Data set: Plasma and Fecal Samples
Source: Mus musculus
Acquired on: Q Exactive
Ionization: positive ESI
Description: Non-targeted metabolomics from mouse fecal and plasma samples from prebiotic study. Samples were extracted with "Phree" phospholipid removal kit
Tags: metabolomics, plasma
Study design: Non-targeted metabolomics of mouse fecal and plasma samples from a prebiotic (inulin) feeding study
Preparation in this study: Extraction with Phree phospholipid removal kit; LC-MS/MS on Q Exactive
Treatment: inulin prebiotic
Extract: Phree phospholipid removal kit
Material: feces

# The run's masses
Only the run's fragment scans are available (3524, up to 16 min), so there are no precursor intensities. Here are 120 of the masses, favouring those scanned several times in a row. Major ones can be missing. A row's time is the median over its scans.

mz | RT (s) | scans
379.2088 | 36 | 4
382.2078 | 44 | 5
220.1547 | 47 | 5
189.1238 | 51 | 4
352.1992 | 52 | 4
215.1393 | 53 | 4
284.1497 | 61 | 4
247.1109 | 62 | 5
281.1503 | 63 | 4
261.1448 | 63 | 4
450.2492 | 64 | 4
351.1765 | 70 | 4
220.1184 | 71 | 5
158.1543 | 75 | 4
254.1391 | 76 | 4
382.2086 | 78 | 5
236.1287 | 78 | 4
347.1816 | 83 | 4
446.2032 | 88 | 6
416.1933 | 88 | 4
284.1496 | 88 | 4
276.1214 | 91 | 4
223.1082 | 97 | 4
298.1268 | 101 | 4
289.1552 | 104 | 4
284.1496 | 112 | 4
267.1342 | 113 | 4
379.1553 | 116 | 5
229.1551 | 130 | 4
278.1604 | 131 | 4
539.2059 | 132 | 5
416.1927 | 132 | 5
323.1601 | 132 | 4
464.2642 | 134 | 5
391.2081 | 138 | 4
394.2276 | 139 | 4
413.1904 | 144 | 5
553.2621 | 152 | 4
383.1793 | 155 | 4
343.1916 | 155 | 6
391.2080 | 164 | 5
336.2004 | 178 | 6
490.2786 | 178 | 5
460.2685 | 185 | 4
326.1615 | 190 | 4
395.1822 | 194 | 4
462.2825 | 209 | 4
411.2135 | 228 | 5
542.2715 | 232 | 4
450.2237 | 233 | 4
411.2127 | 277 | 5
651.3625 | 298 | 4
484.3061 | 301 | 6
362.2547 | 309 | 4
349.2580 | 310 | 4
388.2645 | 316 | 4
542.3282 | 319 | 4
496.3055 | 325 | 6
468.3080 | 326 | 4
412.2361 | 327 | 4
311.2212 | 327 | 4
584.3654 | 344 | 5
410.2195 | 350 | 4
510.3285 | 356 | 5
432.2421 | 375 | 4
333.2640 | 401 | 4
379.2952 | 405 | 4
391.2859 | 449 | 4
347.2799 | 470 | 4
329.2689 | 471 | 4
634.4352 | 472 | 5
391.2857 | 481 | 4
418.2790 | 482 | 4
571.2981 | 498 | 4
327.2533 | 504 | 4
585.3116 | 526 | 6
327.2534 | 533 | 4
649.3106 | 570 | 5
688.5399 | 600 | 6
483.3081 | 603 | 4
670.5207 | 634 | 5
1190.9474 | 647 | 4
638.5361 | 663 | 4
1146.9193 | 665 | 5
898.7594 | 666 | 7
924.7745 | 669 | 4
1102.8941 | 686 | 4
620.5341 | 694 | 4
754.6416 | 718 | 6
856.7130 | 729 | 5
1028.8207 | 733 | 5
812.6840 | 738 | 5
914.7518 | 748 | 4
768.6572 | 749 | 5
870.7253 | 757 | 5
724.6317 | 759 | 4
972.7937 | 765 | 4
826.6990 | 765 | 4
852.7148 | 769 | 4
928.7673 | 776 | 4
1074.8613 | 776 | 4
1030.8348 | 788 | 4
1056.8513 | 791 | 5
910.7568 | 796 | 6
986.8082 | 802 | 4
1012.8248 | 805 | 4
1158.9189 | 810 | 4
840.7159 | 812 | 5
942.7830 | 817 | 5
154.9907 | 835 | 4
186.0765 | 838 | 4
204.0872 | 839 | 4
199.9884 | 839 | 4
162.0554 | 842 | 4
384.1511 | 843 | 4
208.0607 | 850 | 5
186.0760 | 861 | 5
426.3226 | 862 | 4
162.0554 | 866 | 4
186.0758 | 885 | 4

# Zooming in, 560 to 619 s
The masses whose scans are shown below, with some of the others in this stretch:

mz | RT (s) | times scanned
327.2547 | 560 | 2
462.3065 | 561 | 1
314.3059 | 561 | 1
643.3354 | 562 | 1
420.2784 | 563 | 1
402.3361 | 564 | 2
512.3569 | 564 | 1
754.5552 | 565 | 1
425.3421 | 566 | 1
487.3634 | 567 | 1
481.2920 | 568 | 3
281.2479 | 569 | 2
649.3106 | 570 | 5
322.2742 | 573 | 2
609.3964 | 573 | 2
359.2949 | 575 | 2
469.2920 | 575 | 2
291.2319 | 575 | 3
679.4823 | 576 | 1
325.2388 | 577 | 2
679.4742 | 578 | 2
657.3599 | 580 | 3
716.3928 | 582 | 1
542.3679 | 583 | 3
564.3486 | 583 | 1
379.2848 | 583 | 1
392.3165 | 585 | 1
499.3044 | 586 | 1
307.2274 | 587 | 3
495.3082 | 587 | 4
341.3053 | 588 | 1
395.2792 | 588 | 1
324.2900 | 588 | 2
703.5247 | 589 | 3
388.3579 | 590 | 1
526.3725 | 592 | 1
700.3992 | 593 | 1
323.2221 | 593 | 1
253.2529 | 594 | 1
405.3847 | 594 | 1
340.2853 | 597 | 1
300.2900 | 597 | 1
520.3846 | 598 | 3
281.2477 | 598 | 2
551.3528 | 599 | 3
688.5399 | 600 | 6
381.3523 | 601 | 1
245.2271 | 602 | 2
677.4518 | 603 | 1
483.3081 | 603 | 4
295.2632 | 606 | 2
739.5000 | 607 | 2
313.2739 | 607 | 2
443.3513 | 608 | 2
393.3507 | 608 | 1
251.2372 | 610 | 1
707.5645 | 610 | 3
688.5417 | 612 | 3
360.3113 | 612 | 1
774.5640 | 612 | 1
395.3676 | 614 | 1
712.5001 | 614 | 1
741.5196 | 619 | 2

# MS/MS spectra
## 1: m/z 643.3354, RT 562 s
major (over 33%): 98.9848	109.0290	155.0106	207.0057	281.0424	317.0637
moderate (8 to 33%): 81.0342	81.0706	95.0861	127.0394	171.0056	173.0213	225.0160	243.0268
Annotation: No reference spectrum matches. Formula: undetermined. By mass alone: 127.0394 C6H7O3+, 109.0290 C6H5O2+, 95.0861 C7H11+, 81.0706 C6H9+, 81.0342 C5H5O+.

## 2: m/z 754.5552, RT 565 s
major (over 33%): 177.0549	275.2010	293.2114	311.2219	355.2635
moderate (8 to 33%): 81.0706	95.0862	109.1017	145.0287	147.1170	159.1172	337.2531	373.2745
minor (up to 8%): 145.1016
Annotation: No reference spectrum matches. Tentative formulas, best first: C46H77NO5P+, score 0.09. By mass alone: 159.1172 C12H15+, 147.1170 C11H15+, 145.1016 C11H13+, 109.1017 C8H13+, 95.0862 C7H11+, 81.0706 C6H9+.

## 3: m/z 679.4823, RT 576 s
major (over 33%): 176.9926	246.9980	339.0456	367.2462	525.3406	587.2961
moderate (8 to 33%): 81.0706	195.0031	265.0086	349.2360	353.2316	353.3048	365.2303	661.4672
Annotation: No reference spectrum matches. Formula: undetermined. By mass alone: 81.0706 C6H9+.

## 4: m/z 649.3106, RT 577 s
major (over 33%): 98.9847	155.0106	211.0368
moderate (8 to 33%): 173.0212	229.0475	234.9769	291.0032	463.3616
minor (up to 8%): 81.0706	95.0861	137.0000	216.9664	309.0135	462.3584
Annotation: Ion formula probably C27H55O13P2+. Class: Glycerophospholipids.
Annotated peaks:
  m/z 81.0706 C6H9+
  m/z 95.0861 C7H11+
  m/z 98.9847 H4O4P+
  m/z 137.0000 C3H6O4P+
  m/z 155.0106 C3H8O5P+
  m/z 173.0212 C3H10O6P+
  m/z 211.0368 C6H12O6P+
  m/z 216.9664 C3H7O7P2+
  m/z 229.0475 C6H14O7P+
  m/z 234.9769 C3H9O8P2+
  m/z 291.0032 C6H13O9P2+
  m/z 309.0135 C6H15O10P2+

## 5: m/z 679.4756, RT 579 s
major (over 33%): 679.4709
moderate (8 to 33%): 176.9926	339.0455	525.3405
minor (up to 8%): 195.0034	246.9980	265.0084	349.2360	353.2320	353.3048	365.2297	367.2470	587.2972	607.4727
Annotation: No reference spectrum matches. Formula: undetermined.

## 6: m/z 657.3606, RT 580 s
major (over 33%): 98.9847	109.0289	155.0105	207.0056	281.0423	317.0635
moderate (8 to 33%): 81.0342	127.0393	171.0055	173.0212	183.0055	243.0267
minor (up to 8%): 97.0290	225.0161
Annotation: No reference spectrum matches. Tentative formulas, best first: C35H54NaO10+, score 0.19. By mass alone: 109.0289 C6H5O2+, 97.0290 C5H5O2+, 81.0342 C5H5O+.

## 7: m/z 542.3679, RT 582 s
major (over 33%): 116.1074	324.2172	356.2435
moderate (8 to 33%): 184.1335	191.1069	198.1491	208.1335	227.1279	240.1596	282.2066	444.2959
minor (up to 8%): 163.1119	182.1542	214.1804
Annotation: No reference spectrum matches. Tentative formulas, best first: C29H52NO8+, score 0.89. If right, neutral C29H51NO8, [M+H]+. Assuming C29H52NO8+: fragments: 444.2959 C23H42NO7+, 356.2435 C19H34NO5+, 324.2172 C18H30NO4+, 282.2066 C16H28NO3+, 240.1596 C13H22NO3+, 227.1279 C12H19O4+, 214.1804 C12H24NO2+, 208.1335 C12H18NO2+, 198.1491 C11H20NO2+, 191.1069 C12H15O2+, 184.1335 C10H18NO2+, 182.1542 C11H20NO+, 163.1119 C11H15O+, 116.1074 C6H14NO+.

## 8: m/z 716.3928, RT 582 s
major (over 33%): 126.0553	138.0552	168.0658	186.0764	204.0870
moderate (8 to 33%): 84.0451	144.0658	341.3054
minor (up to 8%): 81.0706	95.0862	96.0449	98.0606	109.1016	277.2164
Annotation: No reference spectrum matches. Tentative formulas, best first: C39H59NO9P+, score 0.12. By mass alone: 144.0658 C6H10NO3+, 126.0553 C6H8NO2+, 95.0862 C7H11+, 84.0451 C4H6NO+.

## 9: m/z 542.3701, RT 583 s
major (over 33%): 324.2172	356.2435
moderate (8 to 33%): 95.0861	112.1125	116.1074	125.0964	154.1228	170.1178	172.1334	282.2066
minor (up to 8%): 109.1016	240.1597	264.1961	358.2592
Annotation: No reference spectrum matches. Tentative formulas, best first: C29H52NO8+, score 0.76. Assuming C29H52NO8+: peaks explained: 358.2592 C19H36NO5+, 356.2435 C19H34NO5+, 324.2172 C18H30NO4+, 282.2066 C16H28NO3+, 264.1961 C16H26NO2+, 240.1597 C13H22NO3+, 172.1334 C9H18NO2+, 170.1178 C9H16NO2+, 154.1228 C9H16NO+, 125.0964 C8H13O+, 116.1074 C6H14NO+, 112.1125 C7H14N+, 109.1016 C8H13+, 95.0861 C7H11+.

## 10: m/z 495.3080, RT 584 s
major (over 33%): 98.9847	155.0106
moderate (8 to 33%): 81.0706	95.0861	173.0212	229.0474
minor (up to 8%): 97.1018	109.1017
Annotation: Likely formula C24H47O8P ([M+H]+, ion C24H48O8P+). Class: Glycerophospholipids.
Annotated peaks:
  m/z 81.0706 C6H9+
  m/z 95.0861 C7H11+
  m/z 97.1018 C7H13+
  m/z 98.9847 H4O4P+
  m/z 109.1017 C8H13+
  m/z 155.0106 C3H8O5P+
  m/z 173.0212 C3H10O6P+
  m/z 229.0474 C6H14O7P+

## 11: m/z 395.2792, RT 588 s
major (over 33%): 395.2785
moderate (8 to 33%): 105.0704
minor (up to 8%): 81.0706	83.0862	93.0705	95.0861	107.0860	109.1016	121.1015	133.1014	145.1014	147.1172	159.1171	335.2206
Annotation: Likely formula C21H40O5 ([M+Na]+, ion C21H40NaO5+).
Annotated peaks:
  m/z 81.0706 C6H9+
  m/z 83.0862 C6H11+
  m/z 93.0705 C7H9+
  m/z 95.0861 C7H11+
  m/z 105.0704 C8H9+
  m/z 107.0860 C8H11+
  m/z 109.1016 C8H13+
  m/z 121.1015 C9H13+
  m/z 133.1014 C10H13+
  m/z 145.1014 C11H13+
  m/z 147.1172 C11H15+
  m/z 159.1171 C12H15+
  m/z 335.2206 C18H32NaO4+ loss of C3H8O
  m/z 395.2785 C21H40NaO5+ precursor

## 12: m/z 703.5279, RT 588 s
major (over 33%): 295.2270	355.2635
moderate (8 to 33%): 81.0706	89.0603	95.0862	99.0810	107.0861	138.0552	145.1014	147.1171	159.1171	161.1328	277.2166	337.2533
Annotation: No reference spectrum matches. Tentative formulas, best first: C39H76O8P+, score 0.76; C41H71N2O7+, score 0.13. If right, neutral C39H75O8P, [M+H]+. Assuming C39H76O8P+: fragments: 337.2533 C24H33O+, 295.2270 C18H31O3+, 277.2166 C18H29O2+, 161.1328 C12H17+, 159.1171 C12H15+, 147.1171 C11H15+, 145.1014 C11H13+, 107.0861 C8H11+, 99.0810 C6H11O+, 95.0862 C7H11+, 81.0706 C6H9+.

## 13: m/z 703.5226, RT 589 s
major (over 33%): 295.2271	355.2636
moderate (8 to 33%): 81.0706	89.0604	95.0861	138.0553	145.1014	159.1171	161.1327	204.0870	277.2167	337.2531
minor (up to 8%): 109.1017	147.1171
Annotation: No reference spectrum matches. Formula: undetermined. By mass alone: 161.1327 C12H17+, 159.1171 C12H15+, 147.1171 C11H15+, 145.1014 C11H13+, 109.1017 C8H13+, 95.0861 C7H11+, 89.0604 C4H9O2+, 81.0706 C6H9+.

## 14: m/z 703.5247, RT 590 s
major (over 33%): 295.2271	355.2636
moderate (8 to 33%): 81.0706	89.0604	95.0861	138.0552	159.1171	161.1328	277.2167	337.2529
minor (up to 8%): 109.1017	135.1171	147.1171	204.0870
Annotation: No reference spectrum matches. Tentative formulas, best first: C41H71N2O7+, score 0.22. By mass alone: 161.1328 C12H17+, 159.1171 C12H15+, 147.1171 C11H15+, 135.1171 C10H15+, 109.1017 C8H13+, 95.0861 C7H11+, 89.0604 C4H9O2+, 81.0706 C6H9+.

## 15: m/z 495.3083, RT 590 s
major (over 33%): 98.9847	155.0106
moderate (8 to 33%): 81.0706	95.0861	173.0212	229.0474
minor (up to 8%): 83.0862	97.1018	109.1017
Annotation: Likely formula C24H47O8P ([M+H]+, ion C24H48O8P+). Class: Glycerophospholipids.
Annotated peaks:
  m/z 81.0706 C6H9+
  m/z 83.0862 C6H11+
  m/z 95.0861 C7H11+
  m/z 97.1018 C7H13+
  m/z 98.9847 H4O4P+
  m/z 109.1017 C8H13+
  m/z 155.0106 C3H8O5P+
  m/z 173.0212 C3H10O6P+
  m/z 229.0474 C6H14O7P+

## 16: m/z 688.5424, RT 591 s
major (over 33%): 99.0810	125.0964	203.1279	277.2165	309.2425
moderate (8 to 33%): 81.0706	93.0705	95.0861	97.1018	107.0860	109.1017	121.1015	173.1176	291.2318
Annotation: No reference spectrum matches. Tentative formulas, best first: C42H75NO4P+, score 0.18. By mass alone: 125.0964 C8H13O+, 121.1015 C9H13+, 109.1017 C8H13+, 107.0860 C8H11+, 99.0810 C6H11O+, 97.1018 C7H13+, 95.0861 C7H11+, 93.0705 C7H9+, 81.0706 C6H9+.

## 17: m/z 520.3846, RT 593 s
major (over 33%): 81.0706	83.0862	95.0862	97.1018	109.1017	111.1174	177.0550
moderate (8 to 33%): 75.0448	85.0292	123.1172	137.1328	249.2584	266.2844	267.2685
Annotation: Ion formula probably C27H54NO8+. Another ion of the same compound would help confirm this.
Annotated peaks:
  m/z 75.0448 C3H7O2+
  m/z 81.0706 C6H9+
  m/z 83.0862 C6H11+
  m/z 85.0292 C4H5O2+
  m/z 95.0862 C7H11+
  m/z 97.1018 C7H13+
  m/z 109.1017 C8H13+
  m/z 111.1174 C8H15+
  m/z 123.1172 C9H15+
  m/z 137.1328 C10H17+
  m/z 177.0550 C10H9O3+
  m/z 249.2584 C18H33+
  m/z 266.2844 C18H36N+
  m/z 267.2685 C18H35O+

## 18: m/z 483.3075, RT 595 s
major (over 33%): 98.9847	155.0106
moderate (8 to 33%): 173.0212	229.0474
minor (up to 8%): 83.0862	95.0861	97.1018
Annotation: A weak lead: LPG O-17:1, C23H47O8P, [M+H]+.
Annotated peaks:
  m/z 83.0862 C6H11+
  m/z 95.0861 C7H11+
  m/z 97.1018 C7H13+
  m/z 98.9847 H4O4P+
  m/z 155.0106 C3H8O5P+
  m/z 173.0212 C3H10O6P+
  m/z 229.0474 C6H14O7P+

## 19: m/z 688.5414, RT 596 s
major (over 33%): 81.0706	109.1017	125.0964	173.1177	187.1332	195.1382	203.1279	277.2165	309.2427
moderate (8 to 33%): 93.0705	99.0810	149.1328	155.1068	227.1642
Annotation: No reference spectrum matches. Formula: undetermined. By mass alone: 149.1328 C11H17+, 125.0964 C8H13O+, 109.1017 C8H13+, 99.0810 C6H11O+, 93.0705 C7H9+, 81.0706 C6H9+.

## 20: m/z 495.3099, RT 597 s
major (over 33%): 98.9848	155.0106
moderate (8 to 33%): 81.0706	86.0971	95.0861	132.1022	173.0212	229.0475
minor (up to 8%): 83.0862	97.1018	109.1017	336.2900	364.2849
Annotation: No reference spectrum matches. Formula: undetermined. By mass alone: 109.1017 C8H13+, 97.1018 C7H13+, 95.0861 C7H11+, 86.0971 C5H12N+, 81.0706 C6H9+.

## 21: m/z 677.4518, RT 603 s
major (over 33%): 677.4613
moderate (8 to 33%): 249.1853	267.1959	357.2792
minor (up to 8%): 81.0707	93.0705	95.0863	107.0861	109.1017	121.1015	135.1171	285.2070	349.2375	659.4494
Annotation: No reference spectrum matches. Formula: undetermined. By mass alone: 135.1171 C10H15+, 121.1015 C9H13+, 109.1017 C8H13+, 107.0861 C8H11+, 95.0863 C7H11+, 93.0705 C7H9+, 81.0707 C6H9+.

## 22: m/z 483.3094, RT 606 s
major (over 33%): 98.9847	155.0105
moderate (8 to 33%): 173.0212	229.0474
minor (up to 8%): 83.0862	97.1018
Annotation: A weak lead: LPG O-17:1, C23H47O8P, [M+H]+.
Annotated peaks:
  m/z 83.0862 C6H11+
  m/z 97.1018 C7H13+
  m/z 98.9847 H4O4P+
  m/z 155.0105 C3H8O5P+
  m/z 173.0212 C3H10O6P+
  m/z 229.0474 C6H14O7P+

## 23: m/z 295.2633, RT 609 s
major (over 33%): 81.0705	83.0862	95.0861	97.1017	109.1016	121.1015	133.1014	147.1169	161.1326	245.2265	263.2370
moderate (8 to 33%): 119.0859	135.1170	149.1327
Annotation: A weak lead: FA 18:1;O methyl ester, C19H36O3, [M+H-H2O]+.
Annotated peaks:
  m/z 81.0705 C6H9+
  m/z 83.0862 C6H11+
  m/z 95.0861 C7H11+
  m/z 97.1017 C7H13+ loss of C12H22O2
  m/z 109.1016 C8H13+ loss of C11H22O2
  m/z 119.0859 C9H11+
  m/z 121.1015 C9H13+ loss of C10H22O2
  m/z 133.1014 C10H13+
  m/z 135.1170 C10H15+ loss of C9H20O2
  m/z 147.1169 C11H15+
  m/z 149.1327 C11H17+ loss of C8H18O2
  m/z 161.1326 C12H17+
  m/z 245.2265 C18H29+
  m/z 263.2370 C18H31O+ loss of CH4O

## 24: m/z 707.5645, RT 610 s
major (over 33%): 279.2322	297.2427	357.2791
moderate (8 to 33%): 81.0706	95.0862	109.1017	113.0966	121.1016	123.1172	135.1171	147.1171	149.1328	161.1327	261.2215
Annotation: [M+H]+ of C46H74O5; a weak lead is CCC=CCC=CCC=CCC=CCCCCCCCCC(=O)OC1CCC2(C)C(CCC3C2CC(O)C2(C)C(C(C)CCC(=O)O)CCC32)C1 or something close to it.
Annotated peaks:
  m/z 81.0706 C6H9+
  m/z 95.0862 C7H11+
  m/z 109.1017 C8H13+
  m/z 113.0966 C7H13O+
  m/z 121.1016 C9H13+
  m/z 123.1172 C9H15+
  m/z 135.1171 C10H15+
  m/z 147.1171 C11H15+
  m/z 149.1328 C11H17+
  m/z 161.1327 C12H17+
  m/z 261.2215 C18H29O+
  m/z 279.2322 C18H31O2+
  m/z 297.2427 C18H33O3+
  m/z 357.2791 C24H37O2+
Possible structures (probability):
  CCC=CCC=CCC=CCC=CCCCCCCCCC(=O)OC1CCC2(C)C(CCC3C2CC(O)C2(C)C(C(C)CCC(=O)O)CCC32)C1 as [M+H]+: 20%
  cholic acid-C22:3, CCC=CCC=CCC=CCCCCCCCCCCCC(=O)OC1CCC2(C)C(C1)CC(O)C1C2CC(O)C2(C)C(C(C)CCC(=O)O)CCC12 as [M+H-H2O]+: 11%
  not listed: 69%

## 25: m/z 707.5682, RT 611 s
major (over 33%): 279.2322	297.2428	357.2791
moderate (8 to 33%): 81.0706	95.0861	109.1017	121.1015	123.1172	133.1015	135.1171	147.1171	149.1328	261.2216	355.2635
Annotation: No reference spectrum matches. Tentative formulas, best first: C39H79O10+, score 0.84. If right, neutral C39H78O10, [M+H]+. Assuming C39H79O10+: fragment formulas: 357.2791 C24H37O2+, 355.2635 C24H35O2+, 297.2428 C18H33O3+, 279.2322 C18H31O2+, 261.2216 C18H29O+, 149.1328 C11H17+, 147.1171 C11H15+, 135.1171 C10H15+, 133.1015 C10H13+, 123.1172 C9H15+, 121.1015 C9H13+, 109.1017 C8H13+, 95.0861 C7H11+, 81.0706 C6H9+.

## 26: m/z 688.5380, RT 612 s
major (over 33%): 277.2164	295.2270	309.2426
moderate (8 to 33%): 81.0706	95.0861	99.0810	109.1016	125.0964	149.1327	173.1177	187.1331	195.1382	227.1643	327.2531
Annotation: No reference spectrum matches. Tentative formulas, best first: C38H74NO9+, score 0.55. If right, neutral C38H73NO9, [M+H]+. Assuming C38H74NO9+: assigned product ions: 327.2531 C19H35O4+, 309.2426 C19H33O3+, 295.2270 C18H31O3+, 277.2164 C18H29O2+, 227.1643 C13H23O3+, 195.1382 C12H19O2+, 187.1331 C10H19O3+, 173.1177 C9H17O3+, 149.1327 C11H17+, 125.0964 C8H13O+, 109.1016 C8H13+, 99.0810 C6H11O+, 95.0861 C7H11+, 81.0706 C6H9+.

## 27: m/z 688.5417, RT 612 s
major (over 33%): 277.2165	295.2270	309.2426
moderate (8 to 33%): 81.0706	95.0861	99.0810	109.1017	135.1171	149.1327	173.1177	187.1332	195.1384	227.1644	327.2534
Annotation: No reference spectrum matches. Tentative formulas, best first: C42H75NO4P+, score 0.10. By mass alone: 149.1327 C11H17+, 135.1171 C10H15+, 109.1017 C8H13+, 99.0810 C6H11O+, 95.0861 C7H11+, 81.0706 C6H9+.

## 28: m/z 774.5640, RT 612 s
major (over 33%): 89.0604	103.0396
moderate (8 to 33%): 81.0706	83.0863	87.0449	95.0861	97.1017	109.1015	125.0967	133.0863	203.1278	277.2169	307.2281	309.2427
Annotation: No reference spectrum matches. Formula: undetermined. By mass alone: 133.0863 C6H13O3+, 125.0967 C8H13O+, 109.1015 C8H13+, 103.0396 C4H7O3+, 97.1017 C7H13+, 95.0861 C7H11+, 89.0604 C4H9O2+, 87.0449 C4H7O2+, 83.0863 C6H11+, 81.0706 C6H9+. Possible markers: 133.0863 (polyethylene glycol unit), 89.0604 (polyethylene glycol unit).

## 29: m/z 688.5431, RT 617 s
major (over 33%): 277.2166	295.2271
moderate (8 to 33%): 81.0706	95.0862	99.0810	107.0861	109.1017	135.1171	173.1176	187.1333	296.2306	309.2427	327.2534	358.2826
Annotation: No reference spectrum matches. Formula: undetermined. By mass alone: 135.1171 C10H15+, 109.1017 C8H13+, 107.0861 C8H11+, 99.0810 C6H11O+, 95.0862 C7H11+, 81.0706 C6H9+.

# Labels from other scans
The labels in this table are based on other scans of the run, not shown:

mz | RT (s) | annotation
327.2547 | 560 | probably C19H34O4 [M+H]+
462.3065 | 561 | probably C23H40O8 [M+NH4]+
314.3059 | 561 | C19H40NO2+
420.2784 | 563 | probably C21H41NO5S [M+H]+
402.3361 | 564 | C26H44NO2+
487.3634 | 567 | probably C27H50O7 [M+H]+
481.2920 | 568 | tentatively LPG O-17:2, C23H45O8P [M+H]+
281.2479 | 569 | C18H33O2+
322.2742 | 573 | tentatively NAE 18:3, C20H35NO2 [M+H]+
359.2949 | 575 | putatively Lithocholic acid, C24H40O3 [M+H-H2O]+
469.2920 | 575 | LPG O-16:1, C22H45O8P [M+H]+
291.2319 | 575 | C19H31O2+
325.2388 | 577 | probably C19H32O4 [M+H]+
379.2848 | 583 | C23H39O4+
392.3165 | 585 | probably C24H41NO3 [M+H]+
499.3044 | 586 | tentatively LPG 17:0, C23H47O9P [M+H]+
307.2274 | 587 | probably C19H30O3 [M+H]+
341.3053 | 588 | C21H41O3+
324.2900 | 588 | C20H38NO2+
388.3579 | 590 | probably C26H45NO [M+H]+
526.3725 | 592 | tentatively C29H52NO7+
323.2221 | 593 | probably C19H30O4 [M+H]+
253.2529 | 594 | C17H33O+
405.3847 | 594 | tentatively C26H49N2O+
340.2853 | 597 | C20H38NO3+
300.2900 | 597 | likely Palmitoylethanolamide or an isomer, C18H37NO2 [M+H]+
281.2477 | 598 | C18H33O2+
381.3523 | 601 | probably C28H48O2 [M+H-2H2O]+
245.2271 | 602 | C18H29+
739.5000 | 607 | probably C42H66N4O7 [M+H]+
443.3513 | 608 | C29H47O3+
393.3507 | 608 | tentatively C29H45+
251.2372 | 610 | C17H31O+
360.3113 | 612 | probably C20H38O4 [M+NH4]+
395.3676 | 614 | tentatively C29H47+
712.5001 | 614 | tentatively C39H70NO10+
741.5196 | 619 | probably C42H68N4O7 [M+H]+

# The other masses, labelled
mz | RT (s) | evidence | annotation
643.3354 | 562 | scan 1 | unknown
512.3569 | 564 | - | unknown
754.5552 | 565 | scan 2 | unknown
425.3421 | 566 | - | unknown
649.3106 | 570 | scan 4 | tentatively C27H55O13P2+
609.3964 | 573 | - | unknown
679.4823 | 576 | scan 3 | unknown
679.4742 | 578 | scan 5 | unknown
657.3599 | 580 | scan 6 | unknown
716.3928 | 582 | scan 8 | unknown
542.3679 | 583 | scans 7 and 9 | unknown
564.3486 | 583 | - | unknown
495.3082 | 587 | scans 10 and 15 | probably C24H47O8P [M+H]+
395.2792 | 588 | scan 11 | probably C21H40O5 [M+Na]+
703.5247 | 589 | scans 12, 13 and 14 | unknown
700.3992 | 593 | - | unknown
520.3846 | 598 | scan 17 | tentatively C27H54NO8+
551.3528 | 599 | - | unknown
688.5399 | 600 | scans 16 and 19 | unknown
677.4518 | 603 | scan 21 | unknown
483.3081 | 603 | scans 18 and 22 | tentatively LPG O-17:1, C23H47O8P [M+H]+
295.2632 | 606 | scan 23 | tentatively FA 18:1;O methyl ester, C19H36O3 [M+H-H2O]+
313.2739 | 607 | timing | probably [M+H]+ of the molecule that gives 295.2632 (tentatively FA 18:1;O methyl ester)
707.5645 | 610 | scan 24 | tentatively CCC=CCC=CCC=CCC=CCCCCCCCCC(=O)OC1CCC2(C)C(CCC3C2CC(O)C2(C)C(C(C)CCC(=O)O)CCC32)C1 or an isomer, C46H74O5 [M+H]+
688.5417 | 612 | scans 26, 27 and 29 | unknown
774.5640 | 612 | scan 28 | unknown

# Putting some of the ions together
- At 606 s, 2 masses probably come from one molecule, tentatively FA 18:1;O methyl ester (C19H36O3): 295.2632 [M+H-H2O]+ and 313.2739 [M+H]+.